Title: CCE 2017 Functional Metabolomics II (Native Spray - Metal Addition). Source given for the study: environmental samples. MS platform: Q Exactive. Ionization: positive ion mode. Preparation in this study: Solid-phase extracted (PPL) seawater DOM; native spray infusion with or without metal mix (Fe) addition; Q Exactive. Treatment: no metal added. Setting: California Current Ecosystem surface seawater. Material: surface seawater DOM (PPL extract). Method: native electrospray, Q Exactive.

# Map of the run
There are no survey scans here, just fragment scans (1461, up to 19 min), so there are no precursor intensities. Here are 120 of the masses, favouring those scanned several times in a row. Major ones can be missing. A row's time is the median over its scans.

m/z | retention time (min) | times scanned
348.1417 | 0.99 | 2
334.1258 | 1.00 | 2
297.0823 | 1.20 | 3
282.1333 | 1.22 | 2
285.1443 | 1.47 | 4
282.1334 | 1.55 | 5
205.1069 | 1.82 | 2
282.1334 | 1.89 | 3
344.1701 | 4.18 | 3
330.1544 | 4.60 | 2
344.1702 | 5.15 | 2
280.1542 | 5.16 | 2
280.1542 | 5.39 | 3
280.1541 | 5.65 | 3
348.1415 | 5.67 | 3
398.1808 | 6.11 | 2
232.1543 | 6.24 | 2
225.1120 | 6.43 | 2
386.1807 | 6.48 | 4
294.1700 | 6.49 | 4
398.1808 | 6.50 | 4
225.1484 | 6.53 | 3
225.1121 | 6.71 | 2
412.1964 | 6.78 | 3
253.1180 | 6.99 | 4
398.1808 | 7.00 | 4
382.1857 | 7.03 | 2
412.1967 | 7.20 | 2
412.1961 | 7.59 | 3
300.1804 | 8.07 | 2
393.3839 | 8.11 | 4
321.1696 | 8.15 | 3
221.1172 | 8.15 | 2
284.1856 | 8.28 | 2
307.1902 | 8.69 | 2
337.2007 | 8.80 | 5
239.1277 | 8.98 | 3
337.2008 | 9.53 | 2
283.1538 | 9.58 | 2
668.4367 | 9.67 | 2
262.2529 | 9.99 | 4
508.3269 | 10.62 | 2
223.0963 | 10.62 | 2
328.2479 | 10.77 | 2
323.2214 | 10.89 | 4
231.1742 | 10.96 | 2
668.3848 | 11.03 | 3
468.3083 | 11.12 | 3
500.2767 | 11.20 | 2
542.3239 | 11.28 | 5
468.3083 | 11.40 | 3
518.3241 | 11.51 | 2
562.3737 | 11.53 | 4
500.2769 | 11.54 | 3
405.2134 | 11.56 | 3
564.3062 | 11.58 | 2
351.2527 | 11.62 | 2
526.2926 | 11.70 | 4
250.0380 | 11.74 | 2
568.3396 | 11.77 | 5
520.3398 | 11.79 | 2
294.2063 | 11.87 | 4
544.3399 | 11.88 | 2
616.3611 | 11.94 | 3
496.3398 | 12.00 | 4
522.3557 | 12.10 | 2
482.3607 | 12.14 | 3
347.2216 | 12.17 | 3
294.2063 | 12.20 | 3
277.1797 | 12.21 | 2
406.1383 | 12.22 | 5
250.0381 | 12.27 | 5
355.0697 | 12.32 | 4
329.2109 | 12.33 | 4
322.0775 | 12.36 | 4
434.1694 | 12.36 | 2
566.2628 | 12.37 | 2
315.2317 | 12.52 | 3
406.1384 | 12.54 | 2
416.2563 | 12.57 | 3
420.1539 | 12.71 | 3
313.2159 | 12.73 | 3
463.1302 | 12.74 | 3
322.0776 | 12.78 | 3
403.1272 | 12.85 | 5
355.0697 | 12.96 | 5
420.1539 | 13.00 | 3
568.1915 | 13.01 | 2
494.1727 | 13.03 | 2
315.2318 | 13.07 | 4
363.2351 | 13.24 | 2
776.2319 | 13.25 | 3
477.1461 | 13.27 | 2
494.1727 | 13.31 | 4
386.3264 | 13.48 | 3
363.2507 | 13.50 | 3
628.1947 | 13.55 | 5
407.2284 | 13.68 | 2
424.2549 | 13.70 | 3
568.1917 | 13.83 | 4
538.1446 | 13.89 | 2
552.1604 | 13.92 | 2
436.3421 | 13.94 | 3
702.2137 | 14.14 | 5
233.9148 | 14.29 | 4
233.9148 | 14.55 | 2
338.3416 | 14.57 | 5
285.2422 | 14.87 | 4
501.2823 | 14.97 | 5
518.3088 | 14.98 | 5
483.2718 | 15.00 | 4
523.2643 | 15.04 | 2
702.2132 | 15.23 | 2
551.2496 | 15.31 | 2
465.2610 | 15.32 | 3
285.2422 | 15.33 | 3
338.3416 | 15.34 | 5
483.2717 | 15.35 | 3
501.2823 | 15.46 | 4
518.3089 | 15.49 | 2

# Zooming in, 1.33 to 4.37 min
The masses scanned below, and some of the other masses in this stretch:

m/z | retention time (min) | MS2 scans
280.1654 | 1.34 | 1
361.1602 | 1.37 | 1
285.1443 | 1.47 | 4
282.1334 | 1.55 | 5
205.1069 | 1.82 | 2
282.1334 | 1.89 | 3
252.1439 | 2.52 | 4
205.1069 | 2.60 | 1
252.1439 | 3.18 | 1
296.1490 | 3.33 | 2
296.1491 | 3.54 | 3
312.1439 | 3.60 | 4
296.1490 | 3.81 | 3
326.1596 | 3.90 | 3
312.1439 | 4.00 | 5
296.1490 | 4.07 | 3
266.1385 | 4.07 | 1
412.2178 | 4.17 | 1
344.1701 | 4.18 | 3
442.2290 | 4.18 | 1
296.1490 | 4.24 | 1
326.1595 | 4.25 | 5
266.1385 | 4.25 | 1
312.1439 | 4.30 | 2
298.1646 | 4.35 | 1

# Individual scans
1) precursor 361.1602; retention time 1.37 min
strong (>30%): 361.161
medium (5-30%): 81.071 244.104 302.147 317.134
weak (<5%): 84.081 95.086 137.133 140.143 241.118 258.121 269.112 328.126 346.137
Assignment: Likely formula C15H24N2O8 ([M+H]+, ion C15H25N2O8+). Class: Carboxylic acids and derivatives.
Fragment ions:
- m/z 81.071 C6H9+
- m/z 84.081 C5H10N+
- m/z 95.086 C7H11+
- m/z 137.133 C10H17+
- m/z 140.143 C9H18N+
- m/z 241.118 C11H17N2O4+ loss of C4H8O4
- m/z 258.121 C11H18N2O5+•
- m/z 317.134 C13H21N2O7+ loss of C2H4O
- m/z 328.126 C14H20N2O7+•
- m/z 346.137 C14H22N2O8+•
- m/z 361.161 precursor

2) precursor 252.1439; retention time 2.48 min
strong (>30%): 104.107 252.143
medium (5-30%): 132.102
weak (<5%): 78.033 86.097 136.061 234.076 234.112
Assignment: Low-mass fragments fit 132.102 C6H14NO2+, 104.107 C5H14NO+. Often a marker: 104.107 (choline); isomers are possible. Ranked ion formulas (unconfirmed): C10H22NO6+, score 0.88. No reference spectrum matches.

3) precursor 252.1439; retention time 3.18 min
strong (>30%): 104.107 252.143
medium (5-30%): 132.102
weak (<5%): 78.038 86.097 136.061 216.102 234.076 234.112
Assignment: Likely formula C10H22NO6 ([M]+, ion C10H22NO6+).
Fragment ions:
- m/z 104.107 C5H14NO+ loss of C5H8O5
- m/z 132.102 C6H14NO2+ loss of C4H8O4
- m/z 252.143 precursor
Possible structures for C10H22NO6 [M]+ (probability):
- C[N+](C)(C)CCOC(=O)C(O)C(O)C(O)CO (in silico), p=0.20
- none of these, p=0.80

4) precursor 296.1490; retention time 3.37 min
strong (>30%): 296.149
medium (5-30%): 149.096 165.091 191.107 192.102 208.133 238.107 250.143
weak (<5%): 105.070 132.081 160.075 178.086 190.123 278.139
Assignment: Likely formula C15H21NO5 ([M+H]+, ion C15H22NO5+).
Fragment ions:
- m/z 105.070 C8H9+ loss of C7H13NO5
- m/z 132.081 C9H10N+ loss of C6H12O5
- m/z 149.096 C10H13O+ loss of C5H9NO4
- m/z 160.075 C10H10NO+ loss of C5H12O4
- m/z 165.091 C10H13O2+ loss of C5H9NO3
- m/z 178.086 C10H12NO2+ loss of C5H10O3
- m/z 190.123 C12H16NO+ loss of C3H6O4
- m/z 191.107 C12H15O2+ loss of C3H7NO3
- m/z 192.102 C11H14NO2+ loss of C4H8O3
- m/z 278.139 C15H20NO4+ loss of H2O
- m/z 296.149 precursor

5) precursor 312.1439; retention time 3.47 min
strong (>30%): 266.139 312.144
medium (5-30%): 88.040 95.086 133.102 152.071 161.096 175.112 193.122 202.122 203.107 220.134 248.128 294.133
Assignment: [M+H]+ of 3-Pyrrolidineacetic acid, 2-carboxy-4-[(1Z,3E,5R)-5-carboxy-1-methyl-1,3-hexadien-1-yl]-, (2S,3S,4S)- (C15H21NO6); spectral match. C(=CC=C(C)C1CNC(C(=O)O)C1CC(=O)O)C(C)C(=O)O.
Fragment ions:
- m/z 88.040 C3H6NO2+
- m/z 95.086 C7H11+
- m/z 152.071 C8H10NO2+ loss of C7H12O4
- m/z 161.096 C11H13O+ loss of C4H9NO5
- m/z 175.112 C12H15O+ loss of C3H7NO5
- m/z 193.122 C12H17O2+ loss of C3H5NO4
- m/z 203.107 C13H15O2+ loss of C2H7NO4
- m/z 220.134 C13H18NO2+ loss of C2H4O4
- m/z 248.128 C14H18NO3+ loss of CH2O2 + H2O
- m/z 266.139 C14H20NO4+ loss of CH2O2
- m/z 312.144 precursor

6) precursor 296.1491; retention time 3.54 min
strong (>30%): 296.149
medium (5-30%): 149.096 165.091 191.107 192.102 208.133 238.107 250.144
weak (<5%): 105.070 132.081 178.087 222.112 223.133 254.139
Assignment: Likely formula C15H21NO5 ([M+H]+, ion C15H22NO5+).
Fragment ions:
- m/z 105.070 C8H9+ loss of C7H13NO5
- m/z 132.081 C9H10N+ loss of C6H12O5
- m/z 149.096 C10H13O+ loss of C5H9NO4
- m/z 165.091 C10H13O2+ loss of C5H9NO3
- m/z 178.087 C10H12NO2+ loss of C5H10O3
- m/z 191.107 C12H15O2+ loss of C3H7NO3
- m/z 192.102 C11H14NO2+ loss of C4H8O3
- m/z 208.133 C12H18NO2+ loss of C3H4O3
- m/z 222.112 C12H16NO3+ loss of C3H6O2
- m/z 223.133 C13H19O3+ loss of C2H3NO2
- m/z 238.107 C12H16NO4+ loss of C3H6O
- m/z 250.144 C14H20NO3+ loss of CH2O2
- m/z 254.139 C13H20NO4+ loss of C2H2O
- m/z 296.149 precursor

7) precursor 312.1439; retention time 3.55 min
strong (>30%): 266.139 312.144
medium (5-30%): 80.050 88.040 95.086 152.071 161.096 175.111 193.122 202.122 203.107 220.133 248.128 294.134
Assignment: Neutral formula C15H21NO6 ([M+H]+); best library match 3-Pyrrolidineacetic acid, 2-carboxy-4-[(1Z,3E,5R)-5-carboxy-1-methyl-1,3-hexadien-1-yl]-, (2S,3S,4S)-, SMILES CC(=CC=CC(C)C(=O)O)C1CNC(C(=O)O)C1CC(=O)O.
Fragment ions:
- m/z 80.050 C5H6N+
- m/z 88.040 C3H6NO2+
- m/z 95.086 C7H11+
- m/z 152.071 C8H10NO2+ loss of C7H12O4
- m/z 161.096 C11H13O+ loss of C4H9NO5
- m/z 175.111 C12H15O+ loss of C3H7NO5
- m/z 193.122 C12H17O2+ loss of C3H5NO4
- m/z 202.122 C13H16NO+ loss of C2H6O5
- m/z 203.107 C13H15O2+ loss of C2H7NO4
- m/z 220.133 C13H18NO2+ loss of C2H4O4
- m/z 248.128 C14H18NO3+ loss of CH2O2 + H2O
- m/z 266.139 C14H20NO4+ loss of CH2O2
- m/z 294.134 C15H20NO5+ loss of H2O
- m/z 312.144 precursor

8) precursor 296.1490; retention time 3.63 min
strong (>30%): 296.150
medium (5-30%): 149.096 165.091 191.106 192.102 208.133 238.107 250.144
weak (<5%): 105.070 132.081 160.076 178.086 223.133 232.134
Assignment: Likely formula C15H21NO5 ([M+H]+, ion C15H22NO5+).
Fragment ions:
- m/z 105.070 C8H9+ loss of C7H13NO5
- m/z 132.081 C9H10N+ loss of C6H12O5
- m/z 149.096 C10H13O+ loss of C5H9NO4
- m/z 160.076 C10H10NO+ loss of C5H12O4
- m/z 165.091 C10H13O2+ loss of C5H9NO3
- m/z 178.086 C10H12NO2+ loss of C5H10O3
- m/z 192.102 C11H14NO2+ loss of C4H8O3
- m/z 208.133 C12H18NO2+ loss of C3H4O3
- m/z 223.133 C13H19O3+ loss of C2H3NO2
- m/z 232.134 C14H18NO2+ loss of CH2O2 + H2O
- m/z 238.107 C12H16NO4+ loss of C3H6O
- m/z 250.144 C14H20NO3+ loss of CH2O2
- m/z 296.150 precursor

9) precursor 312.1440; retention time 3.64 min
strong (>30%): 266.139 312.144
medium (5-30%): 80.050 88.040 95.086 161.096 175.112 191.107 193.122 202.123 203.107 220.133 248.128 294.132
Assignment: 3-Pyrrolidineacetic acid, 2-carboxy-4-[(1Z,3E,5R)-5-carboxy-1-methyl-1,3-hexadien-1-yl]-, (2S,3S,4S)-, C15H21NO6, [M+H]+, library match (level 2). SMILES CC(=CC=CC(C)C(=O)O)C1CNC(C(=O)O)C1CC(=O)O.
Fragment ions:
- m/z 80.050 C5H6N+
- m/z 88.040 C3H6NO2+
- m/z 95.086 C7H11+
- m/z 161.096 C11H13O+ loss of C4H9NO5
- m/z 175.112 C12H15O+ loss of C3H7NO5
- m/z 191.107 C12H15O2+ loss of C3H7NO4
- m/z 193.122 C12H17O2+ loss of C3H5NO4
- m/z 202.123 C13H16NO+ loss of C2H6O5
- m/z 203.107 C13H15O2+ loss of C2H7NO4
- m/z 220.133 C13H18NO2+ loss of C2H4O4
- m/z 248.128 C14H18NO3+ loss of CH2O2 + H2O
- m/z 266.139 C14H20NO4+ loss of CH2O2
- m/z 312.144 precursor

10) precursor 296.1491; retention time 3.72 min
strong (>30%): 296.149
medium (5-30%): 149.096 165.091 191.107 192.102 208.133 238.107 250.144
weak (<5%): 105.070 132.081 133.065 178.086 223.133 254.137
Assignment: Likely formula C15H21NO5 ([M+H]+, ion C15H22NO5+).
Fragment ions:
- m/z 105.070 C8H9+ loss of C7H13NO5
- m/z 132.081 C9H10N+ loss of C6H12O5
- m/z 133.065 C9H9O+ loss of C6H13NO4
- m/z 149.096 C10H13O+ loss of C5H9NO4
- m/z 165.091 C10H13O2+ loss of C5H9NO3
- m/z 178.086 C10H12NO2+ loss of C5H10O3
- m/z 191.107 C12H15O2+ loss of C3H7NO3
- m/z 192.102 C11H14NO2+ loss of C4H8O3
- m/z 208.133 C12H18NO2+ loss of C3H4O3
- m/z 223.133 C13H19O3+ loss of C2H3NO2
- m/z 250.144 C14H20NO3+ loss of CH2O2
- m/z 296.149 precursor

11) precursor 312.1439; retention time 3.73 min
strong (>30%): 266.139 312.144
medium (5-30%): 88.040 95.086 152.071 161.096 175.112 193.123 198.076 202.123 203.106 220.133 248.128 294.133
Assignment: [M+H]+ of 3-Pyrrolidineacetic acid, 2-carboxy-4-[(1Z,3E,5R)-5-carboxy-1-methyl-1,3-hexadien-1-yl]-, (2S,3S,4S)- (C15H21NO6); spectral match. CC(=CC=CC(C)C(=O)O)C1CNC(C(=O)O)C1CC(=O)O.
Fragment ions:
- m/z 88.040 C3H6NO2+
- m/z 95.086 C7H11+
- m/z 152.071 C8H10NO2+ loss of C7H12O4
- m/z 161.096 C11H13O+ loss of C4H9NO5
- m/z 175.112 C12H15O+ loss of C3H7NO5
- m/z 193.123 C12H17O2+ loss of C3H5NO4
- m/z 198.076 C9H12NO4+ loss of C6H10O2
- m/z 202.123 C13H16NO+ loss of C2H6O5
- m/z 203.106 C13H15O2+ loss of C2H7NO4
- m/z 220.133 C13H18NO2+ loss of C2H4O4
- m/z 248.128 C14H18NO3+ loss of CH2O2 + H2O
- m/z 266.139 C14H20NO4+ loss of CH2O2
- m/z 312.144 precursor

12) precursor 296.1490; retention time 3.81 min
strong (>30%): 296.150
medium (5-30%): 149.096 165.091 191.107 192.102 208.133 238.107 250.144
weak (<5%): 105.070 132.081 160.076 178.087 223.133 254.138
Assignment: Likely formula C15H21NO5 ([M+H]+, ion C15H22NO5+).
Fragment ions:
- m/z 105.070 C8H9+ loss of C7H13NO5
- m/z 132.081 C9H10N+ loss of C6H12O5
- m/z 149.096 C10H13O+ loss of C5H9NO4
- m/z 160.076 C10H10NO+ loss of C5H12O4
- m/z 165.091 C10H13O2+ loss of C5H9NO3
- m/z 178.087 C10H12NO2+ loss of C5H10O3
- m/z 191.107 C12H15O2+ loss of C3H7NO3
- m/z 192.102 C11H14NO2+ loss of C4H8O3
- m/z 208.133 C12H18NO2+ loss of C3H4O3
- m/z 223.133 C13H19O3+ loss of C2H3NO2
- m/z 238.107 C12H16NO4+ loss of C3H6O
- m/z 250.144 C14H20NO3+ loss of CH2O2
- m/z 296.150 precursor

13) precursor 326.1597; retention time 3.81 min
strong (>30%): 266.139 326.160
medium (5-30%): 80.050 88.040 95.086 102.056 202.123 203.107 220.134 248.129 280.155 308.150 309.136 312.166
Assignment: Likely formula C16H23NO6 ([M+H]+, ion C16H24NO6+).
Fragment ions:
- m/z 80.050 C5H6N+
- m/z 88.040 C3H6NO2+
- m/z 95.086 C7H11+
- m/z 102.056 C4H8NO2+
- m/z 202.123 C13H16NO+ loss of C3H8O5
- m/z 203.107 C13H15O2+ loss of C3H9NO4
- m/z 220.134 C13H18NO2+ loss of C3H6O4
- m/z 248.129 C14H18NO3+ loss of C2H6O3
- m/z 266.139 C14H20NO4+ loss of C2H4O2
- m/z 280.155 C15H22NO4+ loss of CH2O2
- m/z 308.150 C16H22NO5+ loss of H2O
- m/z 326.160 precursor

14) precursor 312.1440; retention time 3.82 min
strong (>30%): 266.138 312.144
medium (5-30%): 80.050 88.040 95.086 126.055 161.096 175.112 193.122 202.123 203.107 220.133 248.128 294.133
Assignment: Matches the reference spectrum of 3-Pyrrolidineacetic acid, 2-carboxy-4-[(1Z,3E,5R)-5-carboxy-1-methyl-1,3-hexadien-1-yl]-, (2S,3S,4S)-. Formula C15H21NO6, ion [M+H]+, structure CC(=CC=CC(C)C(=O)O)C1CNC(C(=O)O)C1CC(=O)O.
Fragment ions:
- m/z 80.050 C5H6N+
- m/z 88.040 C3H6NO2+
- m/z 95.086 C7H11+
- m/z 126.055 C6H8NO2+ loss of C9H14O4
- m/z 161.096 C11H13O+ loss of C4H9NO5
- m/z 175.112 C12H15O+ loss of C3H7NO5
- m/z 193.122 C12H17O2+ loss of C3H5NO4
- m/z 202.123 C13H16NO+ loss of C2H6O5
- m/z 203.107 C13H15O2+ loss of C2H7NO4
- m/z 220.133 C13H18NO2+ loss of C2H4O4
- m/z 248.128 C14H18NO3+ loss of CH2O2 + H2O
- m/z 266.138 C14H20NO4+ loss of CH2O2
- m/z 312.144 precursor

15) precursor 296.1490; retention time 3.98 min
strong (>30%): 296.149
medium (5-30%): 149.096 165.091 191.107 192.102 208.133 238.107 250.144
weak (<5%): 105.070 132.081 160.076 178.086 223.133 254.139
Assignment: Likely formula C15H21NO5 ([M+H]+, ion C15H22NO5+).
Fragment ions:
- m/z 105.070 C8H9+ loss of C7H13NO5
- m/z 132.081 C9H10N+ loss of C6H12O5
- m/z 149.096 C10H13O+ loss of C5H9NO4
- m/z 160.076 C10H10NO+ loss of C5H12O4
- m/z 165.091 C10H13O2+ loss of C5H9NO3
- m/z 178.086 C10H12NO2+ loss of C5H10O3
- m/z 191.107 C12H15O2+ loss of C3H7NO3
- m/z 192.102 C11H14NO2+ loss of C4H8O3
- m/z 208.133 C12H18NO2+ loss of C3H4O3
- m/z 223.133 C13H19O3+ loss of C2H3NO2
- m/z 238.107 C12H16NO4+ loss of C3H6O
- m/z 250.144 C14H20NO3+ loss of CH2O2
- m/z 254.139 C13H20NO4+ loss of C2H2O
- m/z 296.149 precursor

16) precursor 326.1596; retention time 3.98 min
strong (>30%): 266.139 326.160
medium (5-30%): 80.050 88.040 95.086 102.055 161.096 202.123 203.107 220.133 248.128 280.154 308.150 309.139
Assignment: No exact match. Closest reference: 3-Pyrrolidineacetic acid, 2-carboxy-4-[(1Z,3E,5R)-5-carboxy-1-methyl-1,3-hexadien-1-yl]-, (2S,3S,4S)-, CC(=CC=CC(C)C(=O)O)C1CNC(C(=O)O)C1CC(=O)O ([M+H]+ 312.1442), shifted by +14.0157 (+CH2). (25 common, 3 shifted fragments) Ion C16H24NO6+, neutral C16H23NO6. The scaffold is a hypothesis.
Fragment ions:
- m/z 80.050 C5H6N+
- m/z 88.040 C3H6NO2+
- m/z 95.086 C7H11+
- m/z 102.055 C4H8NO2+
- m/z 161.096 C11H13O+ loss of C5H11NO5
- m/z 202.123 C13H16NO+ loss of C3H8O5
- m/z 203.107 C13H15O2+ loss of C3H9NO4
- m/z 266.139 C14H20NO4+ loss of C2H4O2
- m/z 280.154 C15H22NO4+ loss of CH2O2
- m/z 308.150 C16H22NO5+ loss of H2O
- m/z 326.160 precursor

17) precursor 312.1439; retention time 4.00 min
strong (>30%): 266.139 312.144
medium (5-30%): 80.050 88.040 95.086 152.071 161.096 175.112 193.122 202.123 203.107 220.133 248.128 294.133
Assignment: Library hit: 3-Pyrrolidineacetic acid, 2-carboxy-4-[(1Z,3E,5R)-5-carboxy-1-methyl-1,3-hexadien-1-yl]-, (2S,3S,4S)-; C15H21NO6; [M+H]+; CC(=CC=CC(C)C(=O)O)C1CNC(C(=O)O)C1CC(=O)O.
Fragment ions:
- m/z 80.050 C5H6N+
- m/z 88.040 C3H6NO2+
- m/z 95.086 C7H11+
- m/z 152.071 C8H10NO2+ loss of C7H12O4
- m/z 161.096 C11H13O+ loss of C4H9NO5
- m/z 175.112 C12H15O+ loss of C3H7NO5
- m/z 193.122 C12H17O2+ loss of C3H5NO4
- m/z 202.123 C13H16NO+ loss of C2H6O5
- m/z 203.107 C13H15O2+ loss of C2H7NO4
- m/z 220.133 C13H18NO2+ loss of C2H4O4
- m/z 248.128 C14H18NO3+ loss of CH2O2 + H2O
- m/z 266.139 C14H20NO4+ loss of CH2O2
- m/z 312.144 precursor

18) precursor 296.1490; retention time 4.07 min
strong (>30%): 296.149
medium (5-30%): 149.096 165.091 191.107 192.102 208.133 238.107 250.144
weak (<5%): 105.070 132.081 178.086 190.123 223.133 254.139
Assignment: Likely formula C15H21NO5 ([M+H]+, ion C15H22NO5+).
Fragment ions:
- m/z 105.070 C8H9+ loss of C7H13NO5
- m/z 132.081 C9H10N+ loss of C6H12O5
- m/z 149.096 C10H13O+ loss of C5H9NO4
- m/z 165.091 C10H13O2+ loss of C5H9NO3
- m/z 178.086 C10H12NO2+ loss of C5H10O3
- m/z 190.123 C12H16NO+ loss of C3H6O4
- m/z 191.107 C12H15O2+ loss of C3H7NO3
- m/z 192.102 C11H14NO2+ loss of C4H8O3
- m/z 208.133 C12H18NO2+ loss of C3H4O3
- m/z 223.133 C13H19O3+ loss of C2H3NO2
- m/z 238.107 C12H16NO4+ loss of C3H6O
- m/z 250.144 C14H20NO3+ loss of CH2O2
- m/z 254.139 C13H20NO4+ loss of C2H2O
- m/z 296.149 precursor

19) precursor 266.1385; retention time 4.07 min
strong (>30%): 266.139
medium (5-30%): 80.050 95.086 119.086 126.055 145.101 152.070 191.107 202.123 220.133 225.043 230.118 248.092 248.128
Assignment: Composition C14H20NO4+; not identified further.
Fragment ions:
- m/z 80.050 C5H6N+ loss of C9H14O4
- m/z 95.086 C7H11+ loss of C7H9NO4
- m/z 119.086 C9H11+ loss of C5H9NO4
- m/z 126.055 C6H8NO2+ loss of C8H12O2
- m/z 152.070 C8H10NO2+ loss of C6H10O2
- m/z 191.107 C12H15O2+ loss of C2H5NO2
- m/z 202.123 C13H16NO+ loss of CH2O2 + H2O
- m/z 220.133 C13H18NO2+ loss of CH2O2
- m/z 230.118 C14H16NO2+ loss of 2 H2O
- m/z 266.139 precursor

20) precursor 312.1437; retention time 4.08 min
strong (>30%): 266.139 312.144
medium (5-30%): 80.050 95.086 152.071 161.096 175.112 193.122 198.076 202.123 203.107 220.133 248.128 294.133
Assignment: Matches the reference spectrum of 3-Pyrrolidineacetic acid, 2-carboxy-4-[(1Z,3E,5R)-5-carboxy-1-methyl-1,3-hexadien-1-yl]-, (2S,3S,4S)-. Formula C15H21NO6, ion [M+H]+, structure CC(=CC=CC(C)C(=O)O)C1CNC(C(=O)O)C1CC(=O)O.
Fragment ions:
- m/z 80.050 C5H6N+
- m/z 95.086 C7H11+
- m/z 152.071 C8H10NO2+ loss of C7H12O4
- m/z 161.096 C11H13O+ loss of C4H9NO5
- m/z 175.112 C12H15O+ loss of C3H7NO5
- m/z 193.122 C12H17O2+ loss of C3H5NO4
- m/z 198.076 C9H12NO4+ loss of C6H10O2
- m/z 202.123 C13H16NO+ loss of C2H6O5
- m/z 203.107 C13H15O2+ loss of C2H7NO4
- m/z 220.133 C13H18NO2+ loss of C2H4O4
- m/z 248.128 C14H18NO3+ loss of CH2O2 + H2O
- m/z 266.139 C14H20NO4+ loss of CH2O2
- m/z 312.144 precursor

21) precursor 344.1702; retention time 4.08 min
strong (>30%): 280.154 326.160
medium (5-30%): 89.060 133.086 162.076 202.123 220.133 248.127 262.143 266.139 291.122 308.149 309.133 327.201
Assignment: Composition C16H26NO7+; not identified further.
Fragment ions:
- m/z 89.060 C4H9O2+
- m/z 162.076 C6H12NO4+ loss of C10H14O3
- m/z 202.123 C13H16NO+
- m/z 220.133 C13H18NO2+ loss of C3H8O5
- m/z 266.139 C14H20NO4+ loss of C2H6O3
- m/z 280.154 C15H22NO4+ loss of CH2O2 + H2O
- m/z 308.149 C16H22NO5+ loss of 2 H2O
- m/z 309.133 C16H21O6+ loss of H2O + NH3
- m/z 326.160 C16H24NO6+ loss of H2O

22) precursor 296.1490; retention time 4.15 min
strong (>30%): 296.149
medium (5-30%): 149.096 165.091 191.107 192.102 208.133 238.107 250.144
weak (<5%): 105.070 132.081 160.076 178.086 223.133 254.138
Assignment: Likely formula C15H21NO5 ([M+H]+, ion C15H22NO5+).
Fragment ions:
- m/z 105.070 C8H9+ loss of C7H13NO5
- m/z 132.081 C9H10N+ loss of C6H12O5
- m/z 149.096 C10H13O+ loss of C5H9NO4
- m/z 160.076 C10H10NO+ loss of C5H12O4
- m/z 165.091 C10H13O2+ loss of C5H9NO3
- m/z 178.086 C10H12NO2+ loss of C5H10O3
- m/z 191.107 C12H15O2+ loss of C3H7NO3
- m/z 192.102 C11H14NO2+ loss of C4H8O3
- m/z 208.133 C12H18NO2+ loss of C3H4O3
- m/z 223.133 C13H19O3+ loss of C2H3NO2
- m/z 238.107 C12H16NO4+ loss of C3H6O
- m/z 250.144 C14H20NO3+ loss of CH2O2
- m/z 254.138 C13H20NO4+ loss of C2H2O
- m/z 296.149 precursor

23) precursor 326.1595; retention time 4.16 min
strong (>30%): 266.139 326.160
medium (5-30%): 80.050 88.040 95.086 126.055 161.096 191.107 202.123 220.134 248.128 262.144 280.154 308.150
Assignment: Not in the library, but it fragments like 3-Pyrrolidineacetic acid, 2-carboxy-4-[(1Z,3E,5R)-5-carboxy-1-methyl-1,3-hexadien-1-yl]-, (2S,3S,4S)- (CC(=CC=CC(C)C(=O)O)C1CNC(C(=O)O)C1CC(=O)O) offset by +14.0157 = +CH2. 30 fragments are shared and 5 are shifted. Ion C16H24NO6+, neutral C16H23NO6. Suggests one more CH2 (methylated form or homolog). The formula is firmer than the structure.
Fragment ions:
- m/z 80.050 C5H6N+
- m/z 88.040 C3H6NO2+
- m/z 95.086 C7H11+
- m/z 126.055 C6H8NO2+
- m/z 161.096 C11H13O+ loss of C5H11NO5
- m/z 191.107 C12H15O2+ loss of C4H9NO4
- m/z 202.123 C13H16NO+ loss of C3H8O5
- m/z 220.134 C13H18NO2+ loss of C3H6O4
- m/z 248.128 C14H18NO3+ loss of C2H6O3
- m/z 262.144 C15H20NO3+ loss of CH2O2 + H2O
- m/z 266.139 C14H20NO4+ loss of C2H4O2
- m/z 280.154 C15H22NO4+ loss of CH2O2
- m/z 308.150 C16H22NO5+ loss of H2O
- m/z 326.160 precursor

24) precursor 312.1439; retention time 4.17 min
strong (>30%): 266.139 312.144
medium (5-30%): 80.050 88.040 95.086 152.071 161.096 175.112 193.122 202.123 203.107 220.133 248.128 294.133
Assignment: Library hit: 3-Pyrrolidineacetic acid, 2-carboxy-4-[(1Z,3E,5R)-5-carboxy-1-methyl-1,3-hexadien-1-yl]-, (2S,3S,4S)-; C15H21NO6; [M+H]+; CC(=CC=CC(C)C(=O)O)C1CNC(C(=O)O)C1CC(=O)O.
Fragment ions:
- m/z 80.050 C5H6N+
- m/z 88.040 C3H6NO2+
- m/z 95.086 C7H11+
- m/z 152.071 C8H10NO2+ loss of C7H12O4
- m/z 161.096 C11H13O+ loss of C4H9NO5
- m/z 175.112 C12H15O+ loss of C3H7NO5
- m/z 193.122 C12H17O2+ loss of C3H5NO4
- m/z 202.123 C13H16NO+ loss of C2H6O5
- m/z 203.107 C13H15O2+ loss of C2H7NO4
- m/z 220.133 C13H18NO2+ loss of C2H4O4
- m/z 248.128 C14H18NO3+ loss of CH2O2 + H2O
- m/z 266.139 C14H20NO4+ loss of CH2O2
- m/z 294.133 C15H20NO5+ loss of H2O
- m/z 312.144 precursor

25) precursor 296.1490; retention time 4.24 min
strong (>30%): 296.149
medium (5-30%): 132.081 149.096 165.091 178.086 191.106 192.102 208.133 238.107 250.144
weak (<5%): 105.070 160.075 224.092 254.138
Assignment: Likely formula C15H21NO5 ([M+H]+, ion C15H22NO5+).
Fragment ions:
- m/z 105.070 C8H9+ loss of C7H13NO5
- m/z 132.081 C9H10N+ loss of C6H12O5
- m/z 149.096 C10H13O+ loss of C5H9NO4
- m/z 160.075 C10H10NO+ loss of C5H12O4
- m/z 165.091 C10H13O2+ loss of C5H9NO3
- m/z 178.086 C10H12NO2+ loss of C5H10O3
- m/z 191.106 C12H15O2+ loss of C3H7NO3
- m/z 192.102 C11H14NO2+ loss of C4H8O3
- m/z 208.133 C12H18NO2+ loss of C3H4O3
- m/z 224.092 C11H14NO4+ loss of C4H8O
- m/z 250.144 C14H20NO3+ loss of CH2O2
- m/z 296.149 precursor

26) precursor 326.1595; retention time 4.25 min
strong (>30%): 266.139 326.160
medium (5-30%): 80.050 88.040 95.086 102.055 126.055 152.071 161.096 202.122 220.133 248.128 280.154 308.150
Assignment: Likely formula C16H23NO6 ([M+H]+, ion C16H24NO6+). Class: Carboxylic acids and derivatives.
Fragment ions:
- m/z 80.050 C5H6N+
- m/z 88.040 C3H6NO2+
- m/z 95.086 C7H11+
- m/z 102.055 C4H8NO2+
- m/z 126.055 C6H8NO2+
- m/z 152.071 C8H10NO2+ loss of C8H14O4
- m/z 161.096 C11H13O+ loss of C5H11NO5
- m/z 202.122 C13H16NO+ loss of C3H8O5
- m/z 220.133 C13H18NO2+ loss of C3H6O4
- m/z 248.128 C14H18NO3+ loss of C2H6O3
- m/z 266.139 C14H20NO4+ loss of C2H4O2
- m/z 308.150 C16H22NO5+ loss of H2O
- m/z 326.160 precursor

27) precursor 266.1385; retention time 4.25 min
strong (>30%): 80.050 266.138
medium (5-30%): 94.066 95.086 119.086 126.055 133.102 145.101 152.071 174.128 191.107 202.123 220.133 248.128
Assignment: Composition C14H20NO4+; not identified further.
Fragment ions:
- m/z 80.050 C5H6N+ loss of C9H14O4
- m/z 94.066 C6H8N+ loss of C8H12O4
- m/z 95.086 C7H11+ loss of C7H9NO4
- m/z 119.086 C9H11+ loss of C5H9NO4
- m/z 126.055 C6H8NO2+ loss of C8H12O2
- m/z 152.071 C8H10NO2+ loss of C6H10O2
- m/z 174.128 C12H16N+ loss of C2H4O4
- m/z 191.107 C12H15O2+ loss of C2H5NO2
- m/z 202.123 C13H16NO+ loss of CH2O2 + H2O
- m/z 220.133 C13H18NO2+ loss of CH2O2
- m/z 248.128 C14H18NO3+ loss of H2O
- m/z 266.138 precursor

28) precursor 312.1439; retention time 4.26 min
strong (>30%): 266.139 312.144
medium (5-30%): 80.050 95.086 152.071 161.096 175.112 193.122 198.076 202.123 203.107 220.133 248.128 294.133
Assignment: [M+H]+ of 3-Pyrrolidineacetic acid, 2-carboxy-4-[(1Z,3E,5R)-5-carboxy-1-methyl-1,3-hexadien-1-yl]-, (2S,3S,4S)- (C15H21NO6); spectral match. C(C)(=CC=CC(C)C(=O)O)C1CNC(C(=O)O)C1CC(=O)O.
Fragment ions:
- m/z 80.050 C5H6N+
- m/z 95.086 C7H11+
- m/z 152.071 C8H10NO2+ loss of C7H12O4
- m/z 161.096 C11H13O+ loss of C4H9NO5
- m/z 175.112 C12H15O+ loss of C3H7NO5
- m/z 193.122 C12H17O2+ loss of C3H5NO4
- m/z 198.076 C9H12NO4+ loss of C6H10O2
- m/z 202.123 C13H16NO+ loss of C2H6O5
- m/z 203.107 C13H15O2+ loss of C2H7NO4
- m/z 220.133 C13H18NO2+ loss of C2H4O4
- m/z 248.128 C14H18NO3+ loss of CH2O2 + H2O
- m/z 266.139 C14H20NO4+ loss of CH2O2
- m/z 312.144 precursor

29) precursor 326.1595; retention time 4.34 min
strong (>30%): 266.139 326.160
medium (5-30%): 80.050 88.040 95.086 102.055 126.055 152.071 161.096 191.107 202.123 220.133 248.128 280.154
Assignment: Level 3: related to the [M+H]+ ion of 3-Pyrrolidineacetic acid, 2-carboxy-4-[(1Z,3E,5R)-5-carboxy-1-methyl-1,3-hexadien-1-yl]-, (2S,3S,4S)-, CC(=CC=CC(C)C(=O)O)C1CNC(C(=O)O)C1CC(=O)O, with +CH2 (+14.0157 Da). 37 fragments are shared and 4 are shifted. Formula C16H23NO6, [M+H]+. Reads as one more CH2 (methylated form or homolog). Treat the relationship as a lead only.
Fragment ions:
- m/z 80.050 C5H6N+
- m/z 88.040 C3H6NO2+
- m/z 95.086 C7H11+
- m/z 102.055 C4H8NO2+
- m/z 126.055 C6H8NO2+
- m/z 152.071 C8H10NO2+ loss of C8H14O4
- m/z 161.096 C11H13O+ loss of C5H11NO5
- m/z 191.107 C12H15O2+ loss of C4H9NO4
- m/z 202.123 C13H16NO+ loss of C3H8O5
- m/z 220.133 C13H18NO2+ loss of C3H6O4
- m/z 248.128 C14H18NO3+ loss of C2H6O3
- m/z 266.139 C14H20NO4+ loss of C2H4O2
- m/z 280.154 C15H22NO4+ loss of CH2O2
- m/z 326.160 precursor

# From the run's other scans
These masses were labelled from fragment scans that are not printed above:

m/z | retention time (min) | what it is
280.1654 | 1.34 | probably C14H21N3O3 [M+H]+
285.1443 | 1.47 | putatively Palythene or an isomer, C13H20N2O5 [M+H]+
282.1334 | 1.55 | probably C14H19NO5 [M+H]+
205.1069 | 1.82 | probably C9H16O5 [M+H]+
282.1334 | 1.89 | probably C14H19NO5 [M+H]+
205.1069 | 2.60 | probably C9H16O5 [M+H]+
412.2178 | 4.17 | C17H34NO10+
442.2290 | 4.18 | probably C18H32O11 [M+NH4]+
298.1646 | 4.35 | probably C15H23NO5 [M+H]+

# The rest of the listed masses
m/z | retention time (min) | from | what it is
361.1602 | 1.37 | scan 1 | probably C15H24N2O8 [M+H]+
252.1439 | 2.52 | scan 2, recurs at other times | unknown (perhaps background, or a peak's tail)
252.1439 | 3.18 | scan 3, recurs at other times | probably C10H22NO6 [M]+ (perhaps background, or a peak's tail)
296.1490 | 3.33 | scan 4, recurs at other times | probably C15H21NO5 [M+H]+ (perhaps background, or a peak's tail)
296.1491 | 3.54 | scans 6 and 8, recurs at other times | probably C15H21NO5 [M+H]+ (perhaps background, or a peak's tail)
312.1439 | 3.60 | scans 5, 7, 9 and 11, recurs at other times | putatively 3-Pyrrolidineacetic acid, 2-carboxy-4-[(1Z,3E,5R)-5-carboxy-1-methyl-1,3-hexadien-1-yl]-, (2S,3S,4S)-, C15H21NO6 [M+H]+ (perhaps background, or a peak's tail)
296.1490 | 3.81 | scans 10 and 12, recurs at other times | probably C15H21NO5 [M+H]+ (perhaps background, or a peak's tail)
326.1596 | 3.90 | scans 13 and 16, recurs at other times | probably C16H23NO6 [M+H]+ (perhaps background, or a peak's tail)
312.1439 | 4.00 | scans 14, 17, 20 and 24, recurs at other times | putatively 3-Pyrrolidineacetic acid, 2-carboxy-4-[(1Z,3E,5R)-5-carboxy-1-methyl-1,3-hexadien-1-yl]-, (2S,3S,4S)-, C15H21NO6 [M+H]+ (perhaps background, or a peak's tail)
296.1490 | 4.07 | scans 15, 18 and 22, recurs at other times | probably C15H21NO5 [M+H]+ (perhaps background, or a peak's tail)
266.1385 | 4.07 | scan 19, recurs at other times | C14H20NO4+ (perhaps background, or a peak's tail)
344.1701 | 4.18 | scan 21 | C16H26NO7+
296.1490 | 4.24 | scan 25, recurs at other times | probably C15H21NO5 [M+H]+ (perhaps background, or a peak's tail)
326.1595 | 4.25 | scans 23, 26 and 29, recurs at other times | probably C16H23NO6 [M+H]+ (perhaps background, or a peak's tail)
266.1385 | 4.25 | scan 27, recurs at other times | C14H20NO4+ (perhaps background, or a peak's tail)
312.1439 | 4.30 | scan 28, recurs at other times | putatively 3-Pyrrolidineacetic acid, 2-carboxy-4-[(1Z,3E,5R)-5-carboxy-1-methyl-1,3-hexadien-1-yl]-, (2S,3S,4S)-, C15H21NO6 [M+H]+ (perhaps background, or a peak's tail)